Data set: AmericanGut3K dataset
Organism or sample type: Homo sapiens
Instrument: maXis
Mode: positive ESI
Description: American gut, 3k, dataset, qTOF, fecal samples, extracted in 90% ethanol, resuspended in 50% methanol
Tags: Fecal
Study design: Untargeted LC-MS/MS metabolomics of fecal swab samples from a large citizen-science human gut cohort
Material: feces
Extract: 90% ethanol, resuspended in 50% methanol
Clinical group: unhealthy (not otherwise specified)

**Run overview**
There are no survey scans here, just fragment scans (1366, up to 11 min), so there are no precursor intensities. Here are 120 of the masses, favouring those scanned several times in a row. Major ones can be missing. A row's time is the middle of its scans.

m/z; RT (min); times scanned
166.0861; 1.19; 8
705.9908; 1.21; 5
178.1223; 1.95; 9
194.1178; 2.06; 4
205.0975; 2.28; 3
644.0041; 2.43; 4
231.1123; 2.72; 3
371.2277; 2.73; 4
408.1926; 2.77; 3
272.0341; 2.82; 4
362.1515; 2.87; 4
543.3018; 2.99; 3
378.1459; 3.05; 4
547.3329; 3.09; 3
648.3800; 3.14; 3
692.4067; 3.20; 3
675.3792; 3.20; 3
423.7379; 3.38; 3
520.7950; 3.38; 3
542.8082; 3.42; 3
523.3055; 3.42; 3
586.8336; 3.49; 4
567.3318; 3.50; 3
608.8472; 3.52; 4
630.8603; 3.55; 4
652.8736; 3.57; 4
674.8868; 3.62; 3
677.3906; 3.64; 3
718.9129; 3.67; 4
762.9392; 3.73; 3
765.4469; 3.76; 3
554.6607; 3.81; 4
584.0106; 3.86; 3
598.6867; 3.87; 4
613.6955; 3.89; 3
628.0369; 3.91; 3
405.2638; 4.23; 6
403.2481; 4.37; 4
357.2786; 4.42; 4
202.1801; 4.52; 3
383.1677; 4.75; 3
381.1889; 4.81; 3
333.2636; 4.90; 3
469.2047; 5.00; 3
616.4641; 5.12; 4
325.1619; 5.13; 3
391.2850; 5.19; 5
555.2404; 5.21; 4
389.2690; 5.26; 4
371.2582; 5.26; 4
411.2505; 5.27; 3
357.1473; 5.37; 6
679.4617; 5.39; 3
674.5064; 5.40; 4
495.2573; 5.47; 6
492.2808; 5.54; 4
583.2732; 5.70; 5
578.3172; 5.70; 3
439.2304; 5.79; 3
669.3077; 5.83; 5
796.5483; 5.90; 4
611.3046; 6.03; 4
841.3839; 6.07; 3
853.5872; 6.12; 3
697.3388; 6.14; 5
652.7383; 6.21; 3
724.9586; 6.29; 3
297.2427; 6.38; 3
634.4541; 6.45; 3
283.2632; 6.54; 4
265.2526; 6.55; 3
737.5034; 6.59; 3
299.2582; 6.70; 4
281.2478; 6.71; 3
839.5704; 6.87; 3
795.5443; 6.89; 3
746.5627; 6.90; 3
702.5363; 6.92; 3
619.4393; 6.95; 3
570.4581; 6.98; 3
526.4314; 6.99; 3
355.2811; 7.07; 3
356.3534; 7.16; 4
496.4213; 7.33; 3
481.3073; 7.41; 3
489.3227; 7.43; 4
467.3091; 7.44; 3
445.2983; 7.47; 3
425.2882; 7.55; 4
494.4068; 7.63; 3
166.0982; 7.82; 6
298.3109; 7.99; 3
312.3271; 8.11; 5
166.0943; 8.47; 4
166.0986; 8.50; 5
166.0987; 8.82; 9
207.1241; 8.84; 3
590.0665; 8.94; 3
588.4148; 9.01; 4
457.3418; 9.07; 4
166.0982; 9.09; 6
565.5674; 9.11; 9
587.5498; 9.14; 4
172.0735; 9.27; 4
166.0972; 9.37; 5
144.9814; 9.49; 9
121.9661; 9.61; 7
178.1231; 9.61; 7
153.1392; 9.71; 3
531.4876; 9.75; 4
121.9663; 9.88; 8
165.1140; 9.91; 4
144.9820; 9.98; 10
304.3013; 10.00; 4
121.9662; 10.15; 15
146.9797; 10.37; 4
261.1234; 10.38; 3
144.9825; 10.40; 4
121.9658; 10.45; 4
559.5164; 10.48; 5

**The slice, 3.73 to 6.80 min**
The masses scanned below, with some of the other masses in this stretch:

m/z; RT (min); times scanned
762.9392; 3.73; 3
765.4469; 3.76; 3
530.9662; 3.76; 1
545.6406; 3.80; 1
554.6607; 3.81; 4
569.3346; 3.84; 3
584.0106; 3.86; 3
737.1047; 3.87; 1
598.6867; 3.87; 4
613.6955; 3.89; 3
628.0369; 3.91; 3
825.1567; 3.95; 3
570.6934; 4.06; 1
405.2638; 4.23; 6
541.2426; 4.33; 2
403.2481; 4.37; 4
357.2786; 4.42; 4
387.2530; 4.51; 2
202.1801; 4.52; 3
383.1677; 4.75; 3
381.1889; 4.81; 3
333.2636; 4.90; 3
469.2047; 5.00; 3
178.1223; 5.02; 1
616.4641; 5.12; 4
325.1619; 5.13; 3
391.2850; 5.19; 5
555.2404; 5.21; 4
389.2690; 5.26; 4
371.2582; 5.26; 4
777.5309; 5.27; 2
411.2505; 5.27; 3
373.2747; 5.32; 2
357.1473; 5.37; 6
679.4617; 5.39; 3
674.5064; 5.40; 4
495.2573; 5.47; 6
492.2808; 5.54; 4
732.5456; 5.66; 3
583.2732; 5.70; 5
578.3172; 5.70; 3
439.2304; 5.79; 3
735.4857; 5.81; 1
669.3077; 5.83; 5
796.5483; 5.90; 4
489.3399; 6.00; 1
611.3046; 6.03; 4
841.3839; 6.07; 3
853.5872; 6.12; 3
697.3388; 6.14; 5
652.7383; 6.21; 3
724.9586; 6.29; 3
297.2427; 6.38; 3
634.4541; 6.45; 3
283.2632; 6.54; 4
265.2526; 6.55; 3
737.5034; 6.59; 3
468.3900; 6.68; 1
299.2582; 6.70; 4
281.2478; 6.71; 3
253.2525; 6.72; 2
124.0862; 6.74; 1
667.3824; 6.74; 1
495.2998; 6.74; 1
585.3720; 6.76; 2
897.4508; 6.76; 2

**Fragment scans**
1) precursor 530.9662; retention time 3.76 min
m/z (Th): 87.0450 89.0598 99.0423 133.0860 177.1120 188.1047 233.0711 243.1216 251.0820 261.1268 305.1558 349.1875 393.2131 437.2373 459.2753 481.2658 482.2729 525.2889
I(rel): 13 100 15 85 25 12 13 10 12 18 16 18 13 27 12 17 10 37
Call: Low-mass fragments fit 133.0860 C6H13O3+, 89.0598 C4H9O2+. Possible markers: 133.0860 (polyethylene glycol unit), 89.0598 (polyethylene glycol unit). No confident formula. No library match.

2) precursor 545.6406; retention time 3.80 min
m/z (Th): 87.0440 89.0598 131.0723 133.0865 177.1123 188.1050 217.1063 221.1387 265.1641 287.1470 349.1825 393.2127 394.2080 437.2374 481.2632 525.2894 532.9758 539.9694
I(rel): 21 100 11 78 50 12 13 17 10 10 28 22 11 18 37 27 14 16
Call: Low-mass fragments fit 133.0865 C6H13O3+, 89.0598 C4H9O2+, 87.0440 C4H7O2+. Possible markers: 133.0865 (polyethylene glycol unit), 89.0598 (polyethylene glycol unit). No confident formula. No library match.

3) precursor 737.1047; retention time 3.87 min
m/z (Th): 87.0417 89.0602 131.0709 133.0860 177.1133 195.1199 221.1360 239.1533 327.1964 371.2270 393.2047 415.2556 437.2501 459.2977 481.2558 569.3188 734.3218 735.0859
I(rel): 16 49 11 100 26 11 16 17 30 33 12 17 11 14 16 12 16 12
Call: Low-mass fragments fit 133.0860 C6H13O3+, 131.0709 C6H11O3+, 89.0602 C4H9O2+. Possible markers: 133.0860 (polyethylene glycol unit), 89.0602 (polyethylene glycol unit). No confident formula. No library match.

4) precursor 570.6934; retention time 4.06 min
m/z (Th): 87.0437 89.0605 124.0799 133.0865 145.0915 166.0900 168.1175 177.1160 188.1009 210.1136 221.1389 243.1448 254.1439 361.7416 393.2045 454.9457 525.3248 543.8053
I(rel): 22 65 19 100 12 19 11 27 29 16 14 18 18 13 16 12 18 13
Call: Low-mass fragments fit 133.0865 C6H13O3+, 89.0605 C4H9O2+, 87.0437 C4H7O2+. Possible markers: 133.0865 (polyethylene glycol unit), 89.0605 (polyethylene glycol unit). No confident formula. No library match.

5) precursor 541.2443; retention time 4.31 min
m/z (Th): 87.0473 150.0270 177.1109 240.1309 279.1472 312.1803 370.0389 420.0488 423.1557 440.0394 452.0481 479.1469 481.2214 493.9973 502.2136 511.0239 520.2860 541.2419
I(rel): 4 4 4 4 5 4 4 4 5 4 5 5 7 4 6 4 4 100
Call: Tentative composition C28H38NaO9+. This scan alone may not settle the call.

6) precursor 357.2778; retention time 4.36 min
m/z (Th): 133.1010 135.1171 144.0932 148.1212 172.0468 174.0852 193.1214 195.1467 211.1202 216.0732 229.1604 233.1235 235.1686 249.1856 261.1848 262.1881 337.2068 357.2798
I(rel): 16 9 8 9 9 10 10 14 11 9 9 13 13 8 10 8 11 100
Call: Tentative composition C24H37O2+.

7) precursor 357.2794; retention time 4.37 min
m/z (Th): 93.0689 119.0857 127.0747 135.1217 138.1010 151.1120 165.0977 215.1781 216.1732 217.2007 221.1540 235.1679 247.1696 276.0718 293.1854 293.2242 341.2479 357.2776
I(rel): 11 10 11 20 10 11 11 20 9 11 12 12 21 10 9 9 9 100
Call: Tentative composition C24H37O2+.

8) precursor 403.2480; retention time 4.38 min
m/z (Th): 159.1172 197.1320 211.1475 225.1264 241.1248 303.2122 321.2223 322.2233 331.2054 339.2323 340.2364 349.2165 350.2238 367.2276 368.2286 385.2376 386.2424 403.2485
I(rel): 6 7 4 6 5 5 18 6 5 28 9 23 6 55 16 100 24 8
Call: Dehydrocholic acid, C24H34O5, [M+H]+, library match (level 2). SMILES CC(CCC(=O)O)C1CCC2C3C(=O)CC4CC(=O)CCC4(C)C3CC(=O)C12C.
Fragment ions:
  m/z 159.1172 C12H15+
  m/z 197.1320 C15H17+
  m/z 211.1475 C16H19+
  m/z 225.1264 C16H17O+
  m/z 321.2223 C23H29O+
  m/z 331.2054 C24H27O+
  m/z 339.2323 C23H31O2+
  m/z 349.2165 C24H29O2+
  m/z 367.2276 C24H31O3+
  m/z 385.2376 C24H33O4+
  m/z 403.2485 C24H35O5+ precursor

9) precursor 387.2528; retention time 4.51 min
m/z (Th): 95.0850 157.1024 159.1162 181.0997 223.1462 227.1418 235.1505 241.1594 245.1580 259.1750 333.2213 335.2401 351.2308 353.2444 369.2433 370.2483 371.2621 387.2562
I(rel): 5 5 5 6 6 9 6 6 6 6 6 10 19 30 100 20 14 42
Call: Ion formula C24H35O4+; adduct and structure open. Class: Steroids and steroid derivatives.
Candidates for C24H34O4 [M+H]+, with the chance of each:
  3,12-Dioxo-5beta-chol-14-en-24-oic Acid, CC(CCC(=O)O)C1CC=C2C3CCC4CC(=O)CCC4(C)C3CC(=O)C21C (0.12)
  not listed (0.88)
Fragment ions:
  m/z 95.0850 C7H11+
  m/z 159.1162 C12H15+
  m/z 181.0997 C14H13+
  m/z 227.1418 C16H19O+
  m/z 241.1594 C17H21O+
  m/z 333.2213 C24H29O+
  m/z 351.2308 C24H31O2+
  m/z 369.2433 C24H33O3+
  m/z 387.2562 C24H35O4+ precursor

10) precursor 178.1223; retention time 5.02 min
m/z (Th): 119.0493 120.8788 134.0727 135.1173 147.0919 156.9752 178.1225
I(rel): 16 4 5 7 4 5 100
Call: Ion formula C11H16NO+; adduct and structure open.
Fragment ions:
  m/z 119.0493 C8H7O+
  m/z 134.0727 C9H10O+•
  m/z 135.1173 C10H15+
  m/z 178.1225 C11H16NO+ precursor

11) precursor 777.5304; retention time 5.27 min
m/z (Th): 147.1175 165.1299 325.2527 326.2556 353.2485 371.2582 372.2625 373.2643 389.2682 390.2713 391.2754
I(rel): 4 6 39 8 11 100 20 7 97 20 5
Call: Ion formula C48H73O8+; adduct and structure open. Class: Steroids and steroid derivatives.
Fragment ions:
  m/z 147.1175 C11H15+
  m/z 325.2527 C23H33O+
  m/z 353.2485 C24H33O2+
  m/z 371.2582 C24H35O3+
  m/z 389.2682 C24H37O4+

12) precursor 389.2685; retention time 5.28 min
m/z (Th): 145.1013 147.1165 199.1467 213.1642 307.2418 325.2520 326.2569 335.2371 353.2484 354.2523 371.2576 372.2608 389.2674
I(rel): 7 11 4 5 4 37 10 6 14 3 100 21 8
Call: Ion formula C24H37O4+; adduct and structure open.
Fragment ions:
  m/z 145.1013 C11H13+
  m/z 147.1165 C11H15+
  m/z 199.1467 C15H19+
  m/z 213.1642 C16H21+
  m/z 307.2418 C23H31+
  m/z 325.2520 C23H33O+
  m/z 335.2371 C24H31O+
  m/z 353.2484 C24H33O2+
  m/z 371.2576 C24H35O3+
  m/z 389.2674 C24H37O4+ precursor

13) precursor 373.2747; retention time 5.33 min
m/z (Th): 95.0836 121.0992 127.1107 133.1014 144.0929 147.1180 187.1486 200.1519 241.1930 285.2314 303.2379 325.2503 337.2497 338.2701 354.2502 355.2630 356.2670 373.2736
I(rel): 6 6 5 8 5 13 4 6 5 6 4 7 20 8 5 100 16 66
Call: Ion formula C24H37O3+; adduct and structure open. Class: Steroids and steroid derivatives.
Fragment ions:
  m/z 127.1107 C8H15O+
  m/z 133.1014 C10H13+
  m/z 187.1486 C14H19+
  m/z 241.1930 C18H25+
  m/z 325.2503 C23H33O+
  m/z 337.2497 C24H33O+
  m/z 355.2630 C24H35O2+
  m/z 373.2736 C24H37O3+ precursor

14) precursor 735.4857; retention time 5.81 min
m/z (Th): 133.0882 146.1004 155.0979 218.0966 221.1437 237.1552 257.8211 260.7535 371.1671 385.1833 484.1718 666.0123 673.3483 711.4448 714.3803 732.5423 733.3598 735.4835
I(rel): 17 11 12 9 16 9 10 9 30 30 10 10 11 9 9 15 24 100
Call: No confident formula. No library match.

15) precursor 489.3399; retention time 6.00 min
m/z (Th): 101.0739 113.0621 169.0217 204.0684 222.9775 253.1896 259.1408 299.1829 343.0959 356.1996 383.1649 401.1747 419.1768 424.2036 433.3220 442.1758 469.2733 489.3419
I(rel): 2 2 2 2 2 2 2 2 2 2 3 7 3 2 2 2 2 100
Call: Tentative composition C24H50NaO8+. This ion alone may not settle the call.

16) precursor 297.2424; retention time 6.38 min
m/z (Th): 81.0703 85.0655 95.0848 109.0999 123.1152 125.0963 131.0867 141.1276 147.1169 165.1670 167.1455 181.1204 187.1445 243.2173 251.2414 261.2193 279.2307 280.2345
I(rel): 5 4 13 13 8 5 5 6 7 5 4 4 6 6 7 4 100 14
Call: Ion formula C18H33O3+; adduct and structure open.
Fragment ions:
  m/z 81.0703 C6H9+
  m/z 95.0848 C7H11+
  m/z 109.0999 C8H13+
  m/z 125.0963 C8H13O+
  m/z 141.1276 C9H17O+
  m/z 147.1169 C11H15+
  m/z 261.2193 C18H29O+
  m/z 279.2307 C18H31O2+

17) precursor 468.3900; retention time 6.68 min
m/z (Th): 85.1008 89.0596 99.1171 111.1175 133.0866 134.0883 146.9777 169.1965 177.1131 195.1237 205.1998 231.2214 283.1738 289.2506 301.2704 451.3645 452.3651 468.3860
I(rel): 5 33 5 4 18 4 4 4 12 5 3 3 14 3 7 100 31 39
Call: [M+NH4]+ of C24H50O7; a weak lead is Hexaethylene glycol monododecyl ether, CCCCCCCCCCCCOCCOCCOCCOCCOCCOCCO or something close to it.
Fragment ions:
  m/z 85.1008 C6H13+
  m/z 99.1171 C7H15+
  m/z 111.1175 C8H15+
  m/z 283.1738 C12H27O7+
  m/z 451.3645 C24H51O7+
  m/z 468.3860 C24H54NO7+ precursor

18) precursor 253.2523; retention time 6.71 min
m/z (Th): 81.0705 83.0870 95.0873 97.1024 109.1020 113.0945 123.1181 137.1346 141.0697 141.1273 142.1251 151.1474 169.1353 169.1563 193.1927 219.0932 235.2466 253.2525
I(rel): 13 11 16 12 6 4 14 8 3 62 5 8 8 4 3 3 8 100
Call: Tentative composition C17H33O+. This scan alone may not settle the call.
Candidates for C17H32O [M+H]+, with the chance of each:
  heptadec-16-en-7-one, C=CCCCCCCCCC(=O)CCCCCC (0.10)
  4-(4-pentylcyclohexyl)cyclohexan-1-ol, CCCCCC1CCC(C2CCC(O)CC2)CC1 (0.05)
  heptadec-16-en-2-one, C=CCCCCCCCCCCCCCC(C)=O (0.03)
  not listed (0.82)
Fragment ions:
  m/z 81.0705 C6H9+
  m/z 109.1020 C8H13+
  m/z 141.1273 C9H17O+
  m/z 151.1474 C11H19+
  m/z 253.2525 C17H33O+ precursor

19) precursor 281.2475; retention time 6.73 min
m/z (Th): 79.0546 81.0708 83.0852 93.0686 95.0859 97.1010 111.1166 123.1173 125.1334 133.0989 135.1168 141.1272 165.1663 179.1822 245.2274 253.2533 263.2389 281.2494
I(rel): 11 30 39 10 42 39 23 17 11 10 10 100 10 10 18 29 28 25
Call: Ion formula C18H33O2+; adduct and structure open.
Fragment ions:
  m/z 79.0546 C6H7+
  m/z 83.0852 C6H11+
  m/z 95.0859 C7H11+
  m/z 97.1010 C7H13+
  m/z 111.1166 C8H15+
  m/z 123.1173 C9H15+
  m/z 135.1168 C10H15+
  m/z 141.1272 C9H17O+
  m/z 245.2274 C18H29+
  m/z 253.2533 C17H33O+
  m/z 281.2494 C18H33O2+ precursor

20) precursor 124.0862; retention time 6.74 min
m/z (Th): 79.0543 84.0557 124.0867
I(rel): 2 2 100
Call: C6H10N3+; most likely C6H9N3 as [M+H]+. No structure assigned. This scan alone may not settle the call.
Candidates for C6H9N3 [M+H]+, with the chance of each:
  benzene-1,3,5-triamine, Nc1cc(N)cc(N)c1 (0.06)
  4-azidocyclohexene, [N-]=[N+]=NC1CC=CCC1 (in silico) (0.05)
  not listed (0.89)
Fragment ions:
  m/z 84.0557 C3H6N3+
  m/z 124.0867 C6H10N3+ precursor

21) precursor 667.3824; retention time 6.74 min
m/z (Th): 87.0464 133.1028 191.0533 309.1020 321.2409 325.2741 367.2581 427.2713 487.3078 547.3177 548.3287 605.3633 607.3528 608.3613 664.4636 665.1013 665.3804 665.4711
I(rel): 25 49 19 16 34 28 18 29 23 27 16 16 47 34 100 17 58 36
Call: No confident formula. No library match.

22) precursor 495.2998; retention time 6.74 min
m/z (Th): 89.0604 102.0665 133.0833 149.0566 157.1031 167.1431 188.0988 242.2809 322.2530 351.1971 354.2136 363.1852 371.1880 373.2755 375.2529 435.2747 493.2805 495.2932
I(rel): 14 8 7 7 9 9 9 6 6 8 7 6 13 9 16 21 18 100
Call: Low-mass fragments fit 167.1431 C11H19O+, 89.0604 C4H9O2+. Possible markers: 89.0604 (polyethylene glycol unit). No confident formula. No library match.

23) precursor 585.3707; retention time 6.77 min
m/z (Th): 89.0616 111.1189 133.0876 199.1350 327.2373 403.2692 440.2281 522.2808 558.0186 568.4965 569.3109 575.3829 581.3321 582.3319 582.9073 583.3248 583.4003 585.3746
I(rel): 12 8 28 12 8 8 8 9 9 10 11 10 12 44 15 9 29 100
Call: No confident formula. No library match.

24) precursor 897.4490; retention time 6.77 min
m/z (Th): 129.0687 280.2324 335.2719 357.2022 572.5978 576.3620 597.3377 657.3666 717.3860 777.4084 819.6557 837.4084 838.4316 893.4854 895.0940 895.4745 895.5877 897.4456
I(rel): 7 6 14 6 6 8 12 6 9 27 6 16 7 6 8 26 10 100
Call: Tentative composition C43H70NaO18+. This scan alone may not settle the call.

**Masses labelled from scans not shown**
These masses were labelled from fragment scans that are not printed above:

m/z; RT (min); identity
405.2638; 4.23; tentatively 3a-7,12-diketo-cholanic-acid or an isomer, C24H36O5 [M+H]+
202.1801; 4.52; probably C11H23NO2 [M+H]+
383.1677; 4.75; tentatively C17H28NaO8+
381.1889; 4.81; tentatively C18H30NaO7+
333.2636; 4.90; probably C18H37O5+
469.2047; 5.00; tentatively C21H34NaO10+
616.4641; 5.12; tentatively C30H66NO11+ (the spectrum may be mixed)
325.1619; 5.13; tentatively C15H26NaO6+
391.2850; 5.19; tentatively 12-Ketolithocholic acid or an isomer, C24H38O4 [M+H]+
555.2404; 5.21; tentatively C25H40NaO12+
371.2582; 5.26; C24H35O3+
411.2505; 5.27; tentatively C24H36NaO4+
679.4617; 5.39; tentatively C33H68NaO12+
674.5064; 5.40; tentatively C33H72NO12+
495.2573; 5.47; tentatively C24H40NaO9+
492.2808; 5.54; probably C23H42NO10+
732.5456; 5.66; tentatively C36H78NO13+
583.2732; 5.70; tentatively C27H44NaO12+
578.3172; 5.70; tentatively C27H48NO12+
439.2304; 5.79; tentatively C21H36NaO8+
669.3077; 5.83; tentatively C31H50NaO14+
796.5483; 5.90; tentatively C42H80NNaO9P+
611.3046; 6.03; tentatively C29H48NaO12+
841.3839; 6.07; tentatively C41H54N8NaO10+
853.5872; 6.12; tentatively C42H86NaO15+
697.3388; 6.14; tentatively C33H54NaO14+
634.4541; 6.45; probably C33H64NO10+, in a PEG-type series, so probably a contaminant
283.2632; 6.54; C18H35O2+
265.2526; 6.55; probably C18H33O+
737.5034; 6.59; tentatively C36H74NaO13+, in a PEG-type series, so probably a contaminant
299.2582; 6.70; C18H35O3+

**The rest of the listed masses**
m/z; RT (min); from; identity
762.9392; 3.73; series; likely an ethoxylated polymer, one of a series with steps of C2H4O
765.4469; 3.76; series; likely an ethoxylated polymer, one of a series with steps of C2H4O
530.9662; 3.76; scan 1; unassigned
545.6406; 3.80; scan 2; unassigned
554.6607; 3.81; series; likely an ethoxylated polymer, one of a series with steps of C2H4O
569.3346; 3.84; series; likely an ethoxylated polymer, one of a series with steps of C2H4O
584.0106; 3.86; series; likely an ethoxylated polymer, one of a series with steps of C2H4O
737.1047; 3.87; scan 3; unassigned
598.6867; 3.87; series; likely an ethoxylated polymer, one of a series with steps of C2H4O
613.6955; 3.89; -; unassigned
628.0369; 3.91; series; likely an ethoxylated polymer, one of a series with steps of C2H4O
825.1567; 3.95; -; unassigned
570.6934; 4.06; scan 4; unassigned
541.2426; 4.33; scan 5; tentatively C28H38NaO9+
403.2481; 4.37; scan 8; putatively Dehydrocholic acid, C24H34O5 [M+H]+
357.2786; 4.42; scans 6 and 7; tentatively C24H37O2+
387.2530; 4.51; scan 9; C24H35O4+
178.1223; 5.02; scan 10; C11H16NO+
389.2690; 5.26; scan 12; C24H37O4+
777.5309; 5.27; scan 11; C48H73O8+
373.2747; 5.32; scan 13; C24H37O3+
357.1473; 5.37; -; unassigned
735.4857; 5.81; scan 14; unassigned
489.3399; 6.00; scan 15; tentatively C24H50NaO8+
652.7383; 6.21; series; likely an ethoxylated polymer, one of a series with steps of C2H4O
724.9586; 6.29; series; likely an ethoxylated polymer, one of a series with steps of C2H4O
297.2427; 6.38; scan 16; C18H33O3+
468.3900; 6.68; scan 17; tentatively Hexaethylene glycol monododecyl ether or an isomer, C24H50O7 [M+NH4]+, usually a lab contaminant
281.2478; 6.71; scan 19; C18H33O2+
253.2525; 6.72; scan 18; tentatively C17H33O+
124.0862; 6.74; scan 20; probably C6H9N3 [M+H]+
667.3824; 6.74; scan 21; unassigned
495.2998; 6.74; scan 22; unassigned
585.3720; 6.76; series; likely an ethoxylated polymer, one of a series with steps of C2H4O
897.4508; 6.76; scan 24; tentatively C43H70NaO18+